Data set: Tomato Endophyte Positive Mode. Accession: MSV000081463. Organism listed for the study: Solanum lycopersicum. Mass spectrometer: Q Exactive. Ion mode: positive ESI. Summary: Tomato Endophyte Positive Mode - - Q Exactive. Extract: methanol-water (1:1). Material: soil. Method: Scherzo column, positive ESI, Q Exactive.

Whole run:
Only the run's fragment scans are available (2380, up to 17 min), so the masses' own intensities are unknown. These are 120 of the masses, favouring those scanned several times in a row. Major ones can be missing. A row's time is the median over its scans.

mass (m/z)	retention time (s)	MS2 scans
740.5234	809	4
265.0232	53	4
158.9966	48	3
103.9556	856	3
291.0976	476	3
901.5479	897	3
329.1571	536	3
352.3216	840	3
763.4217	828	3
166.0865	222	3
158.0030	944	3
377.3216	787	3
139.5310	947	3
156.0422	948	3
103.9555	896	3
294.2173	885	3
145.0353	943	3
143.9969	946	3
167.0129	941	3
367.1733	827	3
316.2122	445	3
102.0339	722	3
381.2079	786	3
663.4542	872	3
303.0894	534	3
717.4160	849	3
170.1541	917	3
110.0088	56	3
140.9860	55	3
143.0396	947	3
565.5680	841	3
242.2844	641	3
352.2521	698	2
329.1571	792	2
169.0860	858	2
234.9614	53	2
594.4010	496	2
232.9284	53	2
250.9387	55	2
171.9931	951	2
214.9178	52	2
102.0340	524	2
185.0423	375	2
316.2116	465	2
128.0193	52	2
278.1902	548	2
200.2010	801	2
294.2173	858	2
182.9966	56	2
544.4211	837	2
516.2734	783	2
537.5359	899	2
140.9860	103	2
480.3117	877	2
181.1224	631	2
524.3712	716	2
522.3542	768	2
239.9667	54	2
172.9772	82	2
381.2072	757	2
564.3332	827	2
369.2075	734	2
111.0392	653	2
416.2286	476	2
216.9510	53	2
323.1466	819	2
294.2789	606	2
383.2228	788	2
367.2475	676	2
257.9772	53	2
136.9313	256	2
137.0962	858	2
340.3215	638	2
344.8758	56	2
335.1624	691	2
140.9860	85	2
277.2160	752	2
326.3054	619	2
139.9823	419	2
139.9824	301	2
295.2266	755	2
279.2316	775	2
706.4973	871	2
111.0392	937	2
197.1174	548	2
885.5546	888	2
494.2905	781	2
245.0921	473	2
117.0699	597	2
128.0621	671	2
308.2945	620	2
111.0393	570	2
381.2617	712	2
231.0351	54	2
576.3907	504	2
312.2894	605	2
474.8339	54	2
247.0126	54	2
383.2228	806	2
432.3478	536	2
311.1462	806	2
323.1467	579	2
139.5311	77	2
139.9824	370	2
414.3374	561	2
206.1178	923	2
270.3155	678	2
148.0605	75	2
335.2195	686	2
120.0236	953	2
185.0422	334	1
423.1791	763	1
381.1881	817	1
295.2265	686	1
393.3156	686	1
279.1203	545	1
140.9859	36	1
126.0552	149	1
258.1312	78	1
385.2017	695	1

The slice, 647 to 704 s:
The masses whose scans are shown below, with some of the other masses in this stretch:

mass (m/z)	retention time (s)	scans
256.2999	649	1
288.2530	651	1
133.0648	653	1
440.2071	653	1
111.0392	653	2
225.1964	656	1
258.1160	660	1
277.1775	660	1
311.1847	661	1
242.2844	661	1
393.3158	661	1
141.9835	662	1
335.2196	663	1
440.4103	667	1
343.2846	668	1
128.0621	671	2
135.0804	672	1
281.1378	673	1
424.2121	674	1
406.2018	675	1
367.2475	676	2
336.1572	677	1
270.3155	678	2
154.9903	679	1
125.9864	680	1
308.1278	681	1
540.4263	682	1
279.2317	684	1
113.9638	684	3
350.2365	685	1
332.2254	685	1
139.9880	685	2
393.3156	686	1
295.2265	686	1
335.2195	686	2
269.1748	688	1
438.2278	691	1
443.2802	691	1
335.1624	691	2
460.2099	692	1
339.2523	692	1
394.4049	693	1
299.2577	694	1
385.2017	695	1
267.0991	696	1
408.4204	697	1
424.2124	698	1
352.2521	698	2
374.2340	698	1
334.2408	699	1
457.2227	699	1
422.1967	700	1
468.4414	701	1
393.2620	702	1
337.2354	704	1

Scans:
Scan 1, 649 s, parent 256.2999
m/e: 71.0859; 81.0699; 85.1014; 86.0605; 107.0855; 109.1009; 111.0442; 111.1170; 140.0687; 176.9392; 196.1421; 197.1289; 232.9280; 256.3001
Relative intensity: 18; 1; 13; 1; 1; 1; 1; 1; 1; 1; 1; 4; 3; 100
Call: Ion formula C17H38N+; adduct and structure open. Confidence 1.00. Likely class: Organonitrogen compounds.
Peak formulas, by exact mass: 71.0859 C5H11+ (C12H27N lost); 85.1014 C6H13+ (C11H25N lost); 111.1170 C8H15+; 256.3001 C17H38N+ precursor

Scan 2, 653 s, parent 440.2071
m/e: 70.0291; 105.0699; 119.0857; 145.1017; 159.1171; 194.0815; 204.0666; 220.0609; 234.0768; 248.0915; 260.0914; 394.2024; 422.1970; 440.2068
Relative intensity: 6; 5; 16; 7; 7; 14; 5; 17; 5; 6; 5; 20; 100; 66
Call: Ion formula C25H30NO6+; adduct and structure open. Confidence 0.97.
Peak formulas, by exact mass: 70.0291 C3H4NO+; 105.0699 C8H9+; 119.0857 C9H11+; 145.1017 C11H13+; 159.1171 C12H15+; 194.0815 C10H12NO3+; 204.0666 C11H10NO3+; 220.0609 C11H10NO4+; 234.0768 C12H12NO4+; 248.0915 C13H14NO4+ (C12H16O2 lost); 260.0914 C14H14NO4+ (C11H16O2 lost); 394.2024 C24H28NO4+ (CH2O2 lost); 422.1970 C25H28NO5+ (H2O lost); 440.2068 C25H30NO6+ precursor

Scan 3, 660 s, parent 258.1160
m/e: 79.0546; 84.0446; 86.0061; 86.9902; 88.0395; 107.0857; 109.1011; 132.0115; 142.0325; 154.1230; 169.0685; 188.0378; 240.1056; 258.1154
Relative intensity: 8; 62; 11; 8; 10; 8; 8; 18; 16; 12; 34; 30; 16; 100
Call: Ion formula C12H20NO3S+; adduct and structure open. Confidence 0.91. Likely class: Carboxylic acids and derivatives.
Candidates for C12H19NO3S [M+H]+, with the chance of each: CCCCCC=CC(=O)C1NC(C(=O)O)CS1 (in silico), p=8%; CCCCCC=C(C=O)C1NC(C(=O)O)CS1 (in silico), p=3%; something else, p=89%
Peak formulas, by exact mass: 79.0546 C6H7+ (C6H13NO3S lost); 84.0446 C4H6NO+ (C8H14O2S lost); 86.0061 C3H4NS+ (C9H16O3 lost); 86.9902 C3H3OS+ (C9H17NO2 lost); 88.0395 C3H6NO2+ (C9H14OS lost); 107.0857 C8H11+ (C4H9NO3S lost); 109.1011 C8H13+ (C4H7NO3S lost); 132.0115 C4H6NO2S+ (C8H14O lost); 142.0325 C6H8NOS+ (C6H12O2 lost); 154.1230 C9H16NO+ (C3H4O2S lost); 169.0685 C9H13OS+ (C3H7NO2 lost); 188.0378 C7H10NO3S+ (C5H10 lost); 240.1056 C12H18NO2S+ (H2O lost); 258.1154 C12H20NO3S+ precursor

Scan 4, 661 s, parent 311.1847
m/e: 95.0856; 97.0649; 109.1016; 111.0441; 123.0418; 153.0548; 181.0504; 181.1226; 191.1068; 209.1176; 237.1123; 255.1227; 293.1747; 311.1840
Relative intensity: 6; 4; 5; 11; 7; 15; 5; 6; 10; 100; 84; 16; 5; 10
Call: Ion formula probably C17H27O5+. Confidence 0.89.
Peak formulas, by exact mass: 95.0856 C7H11+; 97.0649 C6H9O+; 109.1016 C8H13+; 111.0441 C6H7O2+; 153.0548 C8H9O3+ (C9H18O2 lost); 181.0504 C9H9O4+ (C8H18O lost); 181.1226 C11H17O2+ (C6H10O3 lost); 191.1068 C12H15O2+ (C5H12O3 lost); 209.1176 C12H17O3+ (C5H10O2 lost); 237.1123 C13H17O4+ (C4H10O lost); 255.1227 C13H19O5+ (C4H8 lost); 293.1747 C17H25O4+ (H2O lost); 311.1840 C17H27O5+ precursor

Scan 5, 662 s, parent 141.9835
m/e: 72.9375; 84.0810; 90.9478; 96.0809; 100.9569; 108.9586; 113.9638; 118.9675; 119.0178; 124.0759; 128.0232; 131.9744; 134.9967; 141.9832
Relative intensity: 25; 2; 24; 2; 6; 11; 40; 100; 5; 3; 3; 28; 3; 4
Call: Likely inorganic or metal-containing ion. Confidence 0.80.

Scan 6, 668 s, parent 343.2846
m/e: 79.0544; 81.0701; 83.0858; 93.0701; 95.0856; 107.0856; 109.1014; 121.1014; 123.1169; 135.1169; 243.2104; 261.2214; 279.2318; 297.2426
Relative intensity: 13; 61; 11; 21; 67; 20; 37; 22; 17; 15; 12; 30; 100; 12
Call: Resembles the [M+H]+ spectrum of FA 18:2 ethyl ester (m/z 309.2788); the precursor differs by +H2O2. So [M+H]+ of C20H38O4. Reads as two hydroxyls across a double bond. The scaffold is a hypothesis.
Peak formulas, by exact mass: 79.0544 C6H7+; 81.0701 C6H9+; 83.0858 C6H11+; 93.0701 C7H9+; 95.0856 C7H11+; 107.0856 C8H11+; 109.1014 C8H13+; 121.1014 C9H13+; 123.1169 C9H15+; 135.1169 C10H15+; 279.2318 C18H31O2+; 297.2426 C18H33O3+ (C2H6O lost)

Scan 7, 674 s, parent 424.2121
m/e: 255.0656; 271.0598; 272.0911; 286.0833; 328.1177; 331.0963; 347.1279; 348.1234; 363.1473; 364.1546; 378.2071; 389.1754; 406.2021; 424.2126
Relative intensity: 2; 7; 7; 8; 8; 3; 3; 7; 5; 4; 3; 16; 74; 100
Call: Ion formula probably C25H30NO5+. Confidence 0.50.
Peak formulas, by exact mass: 271.0598 C15H11O5+ (C10H19N lost); 272.0911 C15H14NO4+ (C10H16O lost); 286.0833 C16H14O5+•; 328.1177 C18H18NO5+ (C7H12 lost); 347.1279 C22H19O4+; 364.1546 C22H22NO4+ (C3H8O lost); 378.2071 C24H28NO3+ (CH2O2 lost); 389.1754 C25H25O4+ (H2O + NH3 lost); 406.2021 C25H28NO4+ (H2O lost); 424.2126 C25H30NO5+ precursor

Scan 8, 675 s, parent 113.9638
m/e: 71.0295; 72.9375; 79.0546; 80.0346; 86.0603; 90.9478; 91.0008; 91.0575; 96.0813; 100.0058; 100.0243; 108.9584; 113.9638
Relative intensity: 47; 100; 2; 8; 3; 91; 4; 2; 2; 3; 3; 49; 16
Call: Probably not a sample metabolite as such: iron adduct ion, FeC2H4NO+. Confidence 0.97.

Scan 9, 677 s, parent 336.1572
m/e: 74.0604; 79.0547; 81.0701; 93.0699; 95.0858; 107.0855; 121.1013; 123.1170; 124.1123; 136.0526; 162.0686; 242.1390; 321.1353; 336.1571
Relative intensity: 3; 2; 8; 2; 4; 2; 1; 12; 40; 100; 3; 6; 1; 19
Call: Ion formula probably C15H27ClNO5+. Confidence 0.50.
Candidates for C15H26ClNO5 [M+H]+, with the chance of each: CC1(C)CC(OC(=O)CCC(=O)O)CC(C)(C)N1OCCCl (in silico), p=15%; something else, p=85%
Peak formulas, by exact mass: 81.0701 C6H9+; 123.1170 C9H15+; 124.1123 C8H14N+; 136.0526 C5H11ClNO+; 242.1390 C12H20NO4+ (C3H7ClO lost); 336.1571 C15H27ClNO5+ precursor

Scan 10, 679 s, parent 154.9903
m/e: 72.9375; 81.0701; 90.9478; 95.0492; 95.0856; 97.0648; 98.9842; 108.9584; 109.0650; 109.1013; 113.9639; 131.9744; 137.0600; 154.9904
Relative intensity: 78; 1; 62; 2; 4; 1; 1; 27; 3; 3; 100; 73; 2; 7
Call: Likely inorganic or metal-containing ion. Confidence 0.80.

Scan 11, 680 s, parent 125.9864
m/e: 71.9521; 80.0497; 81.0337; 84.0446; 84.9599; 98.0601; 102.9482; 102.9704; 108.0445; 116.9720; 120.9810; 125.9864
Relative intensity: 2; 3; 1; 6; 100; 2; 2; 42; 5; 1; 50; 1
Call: Probably not a sample metabolite as such: calcium adduct ion, CaC3H4NO2+. Confidence 0.65.

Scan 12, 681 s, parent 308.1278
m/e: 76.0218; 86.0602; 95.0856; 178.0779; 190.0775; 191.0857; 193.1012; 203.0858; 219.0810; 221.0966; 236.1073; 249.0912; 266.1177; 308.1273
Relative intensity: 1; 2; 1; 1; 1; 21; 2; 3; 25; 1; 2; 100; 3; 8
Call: [M+H]+ of N-acetylanonaine (C19H17NO3); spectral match. CC(=O)N1CCc2cc3c(c4c2C1Cc1ccccc1-4)OCO3.
Peak formulas, by exact mass: 191.0857 C15H11+ (C4H7NO3 lost); 193.1012 C15H13+ (C4H5NO3 lost); 203.0858 C16H11+ (C3H7NO3 lost); 219.0810 C16H11O+ (C3H7NO2 lost); 221.0966 C16H13O+ (C3H5NO2 lost); 236.1073 C16H14NO+ (C3H4O2 lost); 249.0912 C17H13O2+ (C2H5NO lost); 266.1177 C17H16NO2+ (C2H2O lost); 308.1273 C19H18NO3+ precursor

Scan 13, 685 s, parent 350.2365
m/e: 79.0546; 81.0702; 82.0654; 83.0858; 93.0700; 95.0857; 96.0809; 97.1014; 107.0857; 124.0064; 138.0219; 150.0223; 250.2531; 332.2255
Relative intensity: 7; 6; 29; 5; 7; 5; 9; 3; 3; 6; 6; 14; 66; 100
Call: Ion C17H36NO4S+, likely [M+H]+ of C17H35NO4S; structure open. Confidence 0.89.
Peak formulas, by exact mass: 79.0546 C6H7+; 81.0702 C6H9+; 82.0654 C5H8N+; 83.0858 C6H11+; 93.0700 C7H9+; 95.0857 C7H11+; 96.0809 C6H10N+; 124.0064 C2H6NO3S+; 138.0219 C3H8NO3S+; 150.0223 C4H8NO3S+; 250.2531 C17H32N+; 332.2255 C17H34NO3S+ (H2O lost)

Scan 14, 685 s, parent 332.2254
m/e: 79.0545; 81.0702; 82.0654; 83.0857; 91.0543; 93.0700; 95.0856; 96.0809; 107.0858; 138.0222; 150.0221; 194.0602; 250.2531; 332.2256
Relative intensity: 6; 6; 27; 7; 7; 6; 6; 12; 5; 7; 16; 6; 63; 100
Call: Appears at about the same time as scan 13, and together they fit one molecule, C17H35NO4S, as [M+H]+ there and [M+H-H2O]+ here. The ion is then C17H34NO3S+.
Peak formulas, by exact mass: 79.0545 C6H7+; 81.0702 C6H9+; 82.0654 C5H8N+; 83.0857 C6H11+; 91.0543 C7H7+; 93.0700 C7H9+; 95.0856 C7H11+; 96.0809 C6H10N+; 107.0858 C8H11+; 138.0222 C3H8NO3S+ (C14H26 lost); 150.0221 C4H8NO3S+ (C13H26 lost); 250.2531 C17H32N+ (H2O3S lost); 332.2256 C17H34NO3S+ precursor

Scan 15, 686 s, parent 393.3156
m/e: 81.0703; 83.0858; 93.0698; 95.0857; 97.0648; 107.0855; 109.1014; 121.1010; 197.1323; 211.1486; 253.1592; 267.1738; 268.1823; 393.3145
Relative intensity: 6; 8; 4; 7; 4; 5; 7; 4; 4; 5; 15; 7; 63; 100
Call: [M+H]+ of C28H40O; best candidate, uncertain: Ergosta-4,6,8(14),22-tetraen-3-one, CC(C)C(C)C=CC(C)C1CCC2=C3C=CC4=CC(=O)CCC4(C)C3CCC21C. Confidence 0.64.
Candidates for C28H40O [M+H]+, with the chance of each: Ergosta-4,6,8(14),22-tetraen-3-one, CC(C)C(C)C=CC(C)C1CCC2=C3C=CC4=CC(=O)CCC4(C)C3CCC21C, p=64%; something else, p=36%
Peak formulas, by exact mass: 81.0703 C6H9+; 83.0858 C6H11+; 93.0698 C7H9+; 95.0857 C7H11+; 97.0648 C6H9O+; 107.0855 C8H11+; 109.1014 C8H13+; 121.1010 C9H13+; 197.1323 C15H17+ (C13H24O lost); 211.1486 C16H19+ (C12H22O lost); 253.1592 C18H21O+ (C10H20 lost); 267.1738 C19H23O+ (C9H18 lost); 268.1823 C19H24O+•; 393.3145 C28H41O+ precursor

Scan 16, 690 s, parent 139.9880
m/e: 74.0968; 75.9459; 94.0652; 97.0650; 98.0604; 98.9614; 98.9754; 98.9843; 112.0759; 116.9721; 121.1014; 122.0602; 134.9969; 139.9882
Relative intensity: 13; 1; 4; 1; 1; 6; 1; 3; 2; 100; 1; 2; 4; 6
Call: Likely inorganic or metal-containing ion. Confidence 0.80.

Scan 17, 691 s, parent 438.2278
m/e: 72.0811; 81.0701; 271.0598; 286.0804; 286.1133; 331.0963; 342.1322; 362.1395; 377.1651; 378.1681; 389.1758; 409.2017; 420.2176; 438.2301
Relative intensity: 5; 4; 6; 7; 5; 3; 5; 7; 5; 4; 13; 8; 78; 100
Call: Ion formula probably C26H32NO5+. Confidence 0.50.
Peak formulas, by exact mass: 72.0811 C4H10N+; 81.0701 C6H9+; 271.0598 C15H11O5+ (C11H21N lost); 342.1322 C19H20NO5+ (C7H12 lost); 389.1758 C25H25O4+; 409.2017 C25H29O5+ (CH3N lost); 420.2176 C26H30NO4+ (H2O lost); 438.2301 C26H32NO5+ precursor

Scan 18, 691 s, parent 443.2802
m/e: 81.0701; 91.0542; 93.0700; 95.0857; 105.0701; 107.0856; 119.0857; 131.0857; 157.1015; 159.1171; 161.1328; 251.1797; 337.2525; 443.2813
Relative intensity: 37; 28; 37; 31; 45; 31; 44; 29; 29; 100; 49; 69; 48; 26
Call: Ion formula C27H39O5+; adduct and structure open. Confidence 0.95.
Peak formulas, by exact mass: 81.0701 C6H9+; 91.0542 C7H7+; 93.0700 C7H9+; 95.0857 C7H11+; 105.0701 C8H9+; 107.0856 C8H11+; 119.0857 C9H11+; 131.0857 C10H11+; 157.1015 C12H13+; 159.1171 C12H15+; 161.1328 C12H17+; 251.1797 C19H23+ (C8H16O5 lost); 337.2525 C24H33O+ (C3H6O4 lost); 443.2813 C27H39O5+ precursor

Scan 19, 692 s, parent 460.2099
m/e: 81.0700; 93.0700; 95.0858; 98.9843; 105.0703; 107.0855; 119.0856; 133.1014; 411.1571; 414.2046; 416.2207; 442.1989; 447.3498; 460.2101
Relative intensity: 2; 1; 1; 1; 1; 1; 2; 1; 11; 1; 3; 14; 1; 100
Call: Losses from the precursor: H2O to 442.1989, CO2 to 416.2207. Ranked ion formulas (unconfirmed): C21H35NO8P+, score 0.58; C26H31NNaO5+, score 0.17; C22H35ClNO7+, score 0.12. If right, neutral C21H34NO8P, [M+H]+. Assuming C21H35NO8P+: fragments: 442.1989 C21H33NO7P+, 416.2207 C20H35NO6P+, 414.2046 C20H33NO6P+, 411.1571 C20H28O7P+, 133.1014 C10H13+, 119.0856 C9H11+, 107.0855 C8H11+, 105.0703 C8H9+, 98.9843 H4O4P+, 95.0858 C7H11+, 93.0700 C7H9+, 81.0700 C6H9+. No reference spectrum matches.

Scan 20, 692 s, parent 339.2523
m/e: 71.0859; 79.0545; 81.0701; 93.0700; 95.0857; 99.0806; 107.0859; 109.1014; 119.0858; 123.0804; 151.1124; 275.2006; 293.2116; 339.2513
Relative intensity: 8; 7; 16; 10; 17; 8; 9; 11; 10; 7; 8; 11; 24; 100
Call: Tentatively the lipid FA 18:3;O2 ethyl ester (C20H34O4, [M+H]+). Confidence 0.51.
Peak formulas, by exact mass: 71.0859 C5H11+; 79.0545 C6H7+; 81.0701 C6H9+; 93.0700 C7H9+; 95.0857 C7H11+; 99.0806 C6H11O+; 107.0859 C8H11+; 109.1014 C8H13+; 119.0858 C9H11+; 123.0804 C8H11O+; 151.1124 C10H15O+ (C10H20O3 lost); 275.2006 C18H27O2+; 293.2116 C18H29O3+ (C2H6O lost); 339.2513 C20H35O4+ precursor

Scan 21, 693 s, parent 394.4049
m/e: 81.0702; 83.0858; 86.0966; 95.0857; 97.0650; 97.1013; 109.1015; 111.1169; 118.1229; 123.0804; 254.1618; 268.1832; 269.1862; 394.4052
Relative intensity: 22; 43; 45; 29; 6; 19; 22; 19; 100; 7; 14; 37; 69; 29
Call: Ion formula probably C26H52NO+. A better scan would help confirm this. Confidence 0.70.
Peak formulas, by exact mass: 81.0702 C6H9+; 83.0858 C6H11+; 86.0966 C5H12N+; 95.0857 C7H11+; 97.0650 C6H9O+; 97.1013 C7H13+; 109.1015 C8H13+; 111.1169 C8H15+; 118.1229 C6H16NO+; 123.0804 C8H11O+; 394.4052 C26H52NO+ precursor

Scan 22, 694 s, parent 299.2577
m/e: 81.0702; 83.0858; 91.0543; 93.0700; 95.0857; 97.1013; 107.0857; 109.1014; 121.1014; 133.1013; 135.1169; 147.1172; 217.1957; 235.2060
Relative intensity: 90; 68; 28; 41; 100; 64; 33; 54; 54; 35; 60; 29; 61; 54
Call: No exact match. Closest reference: FA 18:2;O ([M+H]+ 297.2424), shifted by +2.0157 (+H2). That gives C18H34O3 ([M+H]+). The scaffold is a hypothesis.
Peak formulas, by exact mass: 81.0702 C6H9+; 83.0858 C6H11+; 91.0543 C7H7+; 93.0700 C7H9+; 95.0857 C7H11+; 97.1013 C7H13+; 107.0857 C8H11+; 109.1014 C8H13+ (C10H22O3 lost); 121.1014 C9H13+; 133.1013 C10H13+; 135.1169 C10H15+; 147.1172 C11H15+

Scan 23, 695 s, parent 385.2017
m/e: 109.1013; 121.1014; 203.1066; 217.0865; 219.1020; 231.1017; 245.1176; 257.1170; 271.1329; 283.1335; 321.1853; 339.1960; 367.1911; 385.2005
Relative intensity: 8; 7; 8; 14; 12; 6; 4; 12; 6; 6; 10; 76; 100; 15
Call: Ion formula probably C23H29O5+. Confidence 0.77.
Peak formulas, by exact mass: 109.1013 C8H13+; 121.1014 C9H13+; 203.1066 C13H15O2+ (C10H14O3 lost); 217.0865 C13H13O3+ (C10H16O2 lost); 219.1020 C13H15O3+ (C10H14O2 lost); 231.1017 C14H15O3+ (C9H14O2 lost); 245.1176 C15H17O3+ (C8H12O2 lost); 257.1170 C16H17O3+ (C7H12O2 lost); 271.1329 C17H19O3+ (C6H10O2 lost); 283.1335 C18H19O3+ (C5H10O2 lost); 321.1853 C22H25O2+ (CH2O2 + H2O lost); 339.1960 C22H27O3+ (CH2O2 lost); 367.1911 C23H27O4+ (H2O lost); 385.2005 C23H29O5+ precursor

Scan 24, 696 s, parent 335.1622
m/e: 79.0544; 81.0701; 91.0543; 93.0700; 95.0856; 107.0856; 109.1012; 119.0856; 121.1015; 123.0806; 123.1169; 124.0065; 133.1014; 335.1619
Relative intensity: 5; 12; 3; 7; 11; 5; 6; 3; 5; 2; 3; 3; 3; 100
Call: By mass alone: 133.1014 C10H13+, 123.1169 C9H15+, 121.1015 C9H13+, 119.0856 C9H11+, 109.1012 C8H13+, 107.0856 C8H11+, 95.0856 C7H11+, 93.0700 C7H9+, 91.0543 C7H7+, 81.0701 C6H9+, 79.0544 C6H7+. Commonly read as 91.0543 (benzyl or tropylium), though other structures fit. No confident formula. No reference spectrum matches.

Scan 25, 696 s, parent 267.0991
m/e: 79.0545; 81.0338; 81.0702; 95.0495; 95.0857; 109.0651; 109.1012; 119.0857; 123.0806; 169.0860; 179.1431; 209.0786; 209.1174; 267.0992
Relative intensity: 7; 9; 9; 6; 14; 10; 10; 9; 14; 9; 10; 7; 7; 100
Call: Ion formula C15H16NaO3+; adduct and structure open. This ion alone may not settle the call. Confidence 0.98.
Peak formulas, by exact mass: 79.0545 C6H7+ (C9H9NaO3 lost); 81.0338 C5H5O+ (C10H11NaO2 lost); 81.0702 C6H9+ (C9H7NaO3 lost); 95.0495 C6H7O+ (C9H9NaO2 lost); 95.0857 C7H11+ (C8H5NaO3 lost); 109.0651 C7H9O+ (C8H7NaO2 lost); 109.1012 C8H13+ (C7H3NaO3 lost); 119.0857 C9H11+ (C6H5NaO3 lost); 123.0806 C8H11O+ (C7H5NaO2 lost); 169.0860 C9H13O3+ (C6H3Na lost); 267.0992 C15H16NaO3+ precursor

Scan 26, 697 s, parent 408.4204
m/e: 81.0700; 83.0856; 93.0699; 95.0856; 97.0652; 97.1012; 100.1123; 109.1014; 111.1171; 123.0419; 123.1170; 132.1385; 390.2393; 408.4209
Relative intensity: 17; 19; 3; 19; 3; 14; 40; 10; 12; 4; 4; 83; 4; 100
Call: Ranked ion formulas (unconfirmed): C27H54NO+, score 0.68. If right, neutral C27H53NO, [M+H]+. Assuming C27H54NO+: assigned ions: 132.1385 C7H18NO+, 123.1170 C9H15+, 111.1171 C8H15+, 109.1014 C8H13+, 100.1123 C6H14N+, 97.1012 C7H13+, 95.0856 C7H11+, 83.0856 C6H11+, 81.0700 C6H9+. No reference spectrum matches.

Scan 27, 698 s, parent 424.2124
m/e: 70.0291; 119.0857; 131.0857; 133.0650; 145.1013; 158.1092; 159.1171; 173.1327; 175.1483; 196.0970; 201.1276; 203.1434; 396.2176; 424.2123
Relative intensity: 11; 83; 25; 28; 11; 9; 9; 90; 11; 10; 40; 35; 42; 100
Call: Ion formula probably C25H30NO5+. Confidence 0.77.
Peak formulas, by exact mass: 70.0291 C3H4NO+; 119.0857 C9H11+; 131.0857 C10H11+; 133.0650 C9H9O+; 145.1013 C11H13+; 158.1092 C12H14+•; 159.1171 C12H15+; 173.1327 C13H17+; 175.1483 C13H19+; 196.0970 C10H14NO3+; 201.1276 C14H17O+; 203.1434 C14H19O+; 396.2176 C24H30NO4+ (CO lost); 424.2123 C25H30NO5+ precursor

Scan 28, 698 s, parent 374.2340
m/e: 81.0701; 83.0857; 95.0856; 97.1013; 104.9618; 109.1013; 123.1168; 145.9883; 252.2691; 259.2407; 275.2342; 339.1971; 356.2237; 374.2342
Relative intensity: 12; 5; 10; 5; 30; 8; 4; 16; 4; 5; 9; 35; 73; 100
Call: Ion formula probably C17H37NNaO4S+. Confidence 0.66.
Peak formulas, by exact mass: 81.0701 C6H9+; 83.0857 C6H11+; 95.0856 C7H11+; 97.1013 C7H13+; 104.9618 H2NaO3S+; 109.1013 C8H13+; 123.1168 C9H15+; 145.9883 C2H5NNaO3S+; 356.2237 C17H35NNaO3S+ (H2O lost); 374.2342 C17H37NNaO4S+ precursor

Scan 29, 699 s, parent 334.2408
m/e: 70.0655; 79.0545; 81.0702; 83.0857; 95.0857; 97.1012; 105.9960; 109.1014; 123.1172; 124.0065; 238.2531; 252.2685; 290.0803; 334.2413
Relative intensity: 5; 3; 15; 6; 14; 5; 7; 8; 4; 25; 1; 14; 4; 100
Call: By mass alone: 123.1172 C9H15+, 109.1014 C8H13+, 97.1012 C7H13+, 95.0857 C7H11+, 83.0857 C6H11+, 81.0702 C6H9+, 79.0545 C6H7+, 70.0655 C4H8N+. Commonly read as 70.0655 (proline immonium), though other structures fit. Ranked ion formulas (unconfirmed): C17H36NO3S+, score 0.43. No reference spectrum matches.

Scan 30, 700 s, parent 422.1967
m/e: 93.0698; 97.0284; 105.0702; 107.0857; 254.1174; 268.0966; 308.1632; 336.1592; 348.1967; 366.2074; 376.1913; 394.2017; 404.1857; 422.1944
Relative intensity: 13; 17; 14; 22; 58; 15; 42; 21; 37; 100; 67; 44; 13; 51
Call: Ion formula C25H28NO5+; adduct and structure open. Confidence 0.92.
Peak formulas, by exact mass: 93.0698 C7H9+; 97.0284 C5H5O2+; 105.0702 C8H9+; 107.0857 C8H11+; 254.1174 C16H16NO2+ (C9H12O3 lost); 268.0966 C16H14NO3+ (C9H14O2 lost); 308.1632 C20H22NO2+ (C5H6O3 lost); 336.1592 C21H22NO3+ (C4H6O2 lost); 348.1967 C23H26NO2+ (C2H2O3 lost); 366.2074 C23H28NO3+ (C2O2 lost); 376.1913 C24H26NO3+ (CH2O2 lost); 394.2017 C24H28NO4+ (CO lost); 404.1857 C25H26NO4+ (H2O lost); 422.1944 C25H28NO5+ precursor

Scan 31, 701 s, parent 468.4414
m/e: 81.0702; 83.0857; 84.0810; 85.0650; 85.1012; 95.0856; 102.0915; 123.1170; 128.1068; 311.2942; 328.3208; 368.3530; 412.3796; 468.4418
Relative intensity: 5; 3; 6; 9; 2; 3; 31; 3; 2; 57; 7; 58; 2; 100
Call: [M+H]+ of C29H57NO3; probably CCCCCCCCCCCCCCCCCC(=O)OCCN1C(C)(C)CC(O)CC1(C)C or a near isomer. Confidence 0.71. Likely class: Fatty Acyls.
Peak formulas, by exact mass: 81.0702 C6H9+; 83.0857 C6H11+; 84.0810 C5H10N+; 85.0650 C5H9O+; 95.0856 C7H11+; 102.0915 C5H12NO+; 123.1170 C9H15+; 311.2942 C20H39O2+ (C9H19NO lost); 328.3208 C20H42NO2+ (C9H16O lost); 368.3530 C23H46NO2+ (C6H12O lost); 468.4418 C29H58NO3+ precursor

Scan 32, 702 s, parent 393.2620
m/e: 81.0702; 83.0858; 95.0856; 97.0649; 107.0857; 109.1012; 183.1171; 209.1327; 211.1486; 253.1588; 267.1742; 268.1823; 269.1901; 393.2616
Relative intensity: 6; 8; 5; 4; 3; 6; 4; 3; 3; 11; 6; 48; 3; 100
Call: By mass alone: 109.1012 C8H13+, 107.0857 C8H11+, 95.0856 C7H11+, 83.0858 C6H11+, 81.0702 C6H9+. No confident formula. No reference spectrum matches.

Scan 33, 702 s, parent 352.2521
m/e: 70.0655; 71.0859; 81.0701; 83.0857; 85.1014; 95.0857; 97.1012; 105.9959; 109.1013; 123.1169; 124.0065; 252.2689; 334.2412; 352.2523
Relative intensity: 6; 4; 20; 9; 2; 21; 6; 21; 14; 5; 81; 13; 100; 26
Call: Ion C17H38NO4S+, likely [M+H]+ of C17H37NO4S; structure open. Confidence 0.99. Likely class: Organic sulfonic acids and derivatives.
Peak formulas, by exact mass: 70.0655 C4H8N+; 71.0859 C5H11+; 81.0701 C6H9+; 83.0857 C6H11+; 95.0857 C7H11+; 97.1012 C7H13+; 105.9959 C2H4NO2S+; 109.1013 C8H13+; 123.1169 C9H15+; 124.0065 C2H6NO3S+; 252.2689 C17H34N+; 334.2412 C17H36NO3S+ (H2O lost); 352.2523 C17H38NO4S+ precursor

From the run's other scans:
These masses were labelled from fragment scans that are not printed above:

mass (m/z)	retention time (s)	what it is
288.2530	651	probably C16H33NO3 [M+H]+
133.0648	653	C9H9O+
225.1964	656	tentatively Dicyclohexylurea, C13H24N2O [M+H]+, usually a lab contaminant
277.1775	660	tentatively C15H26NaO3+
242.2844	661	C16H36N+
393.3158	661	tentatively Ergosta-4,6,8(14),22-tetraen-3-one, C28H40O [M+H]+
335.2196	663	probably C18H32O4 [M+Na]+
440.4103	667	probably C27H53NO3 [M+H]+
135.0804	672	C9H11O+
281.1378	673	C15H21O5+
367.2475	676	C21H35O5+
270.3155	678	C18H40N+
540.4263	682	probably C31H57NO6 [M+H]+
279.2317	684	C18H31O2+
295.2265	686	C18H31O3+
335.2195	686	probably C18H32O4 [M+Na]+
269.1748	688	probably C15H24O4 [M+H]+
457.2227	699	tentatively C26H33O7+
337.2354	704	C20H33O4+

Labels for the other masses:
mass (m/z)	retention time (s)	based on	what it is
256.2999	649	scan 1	C17H38N+
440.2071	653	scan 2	C25H30NO6+
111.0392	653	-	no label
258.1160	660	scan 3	C12H20NO3S+
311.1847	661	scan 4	tentatively C17H27O5+
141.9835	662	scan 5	probably an inorganic or metal-containing ion
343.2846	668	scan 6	probably C20H38O4 [M+H]+
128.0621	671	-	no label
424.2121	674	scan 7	tentatively C25H30NO5+
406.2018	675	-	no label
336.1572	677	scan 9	tentatively C15H27ClNO5+
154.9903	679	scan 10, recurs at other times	probably an inorganic or metal-containing ion (perhaps background, or a peak's tail)
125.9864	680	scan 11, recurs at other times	probably a calcium adduct ion (perhaps background, or a peak's tail)
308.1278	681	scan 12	putatively N-acetylanonaine, C19H17NO3 [M+H]+
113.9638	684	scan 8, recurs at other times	probably an iron adduct ion (perhaps background, or a peak's tail)
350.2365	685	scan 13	probably C17H35NO4S [M+H]+
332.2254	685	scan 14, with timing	probably [M+H-H2O]+ of the molecule that gives 350.2365 (C17H35NO4S)
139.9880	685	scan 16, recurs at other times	probably an inorganic or metal-containing ion (perhaps background, or a peak's tail)
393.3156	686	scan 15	tentatively Ergosta-4,6,8(14),22-tetraen-3-one, C28H40O [M+H]+
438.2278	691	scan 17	tentatively C26H32NO5+
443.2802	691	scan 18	C27H39O5+
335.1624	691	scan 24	no label
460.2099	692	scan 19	no label
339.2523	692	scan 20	tentatively FA 18:3;O2 ethyl ester, C20H34O4 [M+H]+
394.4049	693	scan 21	tentatively C26H52NO+
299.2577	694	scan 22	probably C18H34O3 [M+H]+
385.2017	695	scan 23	tentatively C23H29O5+
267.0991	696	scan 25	probably C15H16NaO3+
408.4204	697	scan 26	no label
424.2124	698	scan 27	tentatively C25H30NO5+
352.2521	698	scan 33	probably C17H37NO4S [M+H]+
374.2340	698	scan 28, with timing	probably [M+Na]+ of the molecule that gives 352.2521 (C17H37NO4S)
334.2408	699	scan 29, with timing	probably [M+H-H2O]+ of the molecule that gives 352.2521 (C17H37NO4S)
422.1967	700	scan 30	C25H28NO5+
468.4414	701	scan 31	likely CCCCCCCCCCCCCCCCCC(=O)OCCN1C(C)(C)CC(O)CC1(C)C or an isomer, C29H57NO3 [M+H]+, usually a lab contaminant
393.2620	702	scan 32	no label

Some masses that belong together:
- At 685 s, 2 masses probably come from one molecule, C17H35NO4S: 350.2365 [M+H]+ and 332.2254 [M+H-H2O]+.
- At 698 s, 3 masses probably come from one molecule, C17H37NO4S: 352.2521 [M+H]+, 374.2340 [M+Na]+ and 334.2408 [M+H-H2O]+.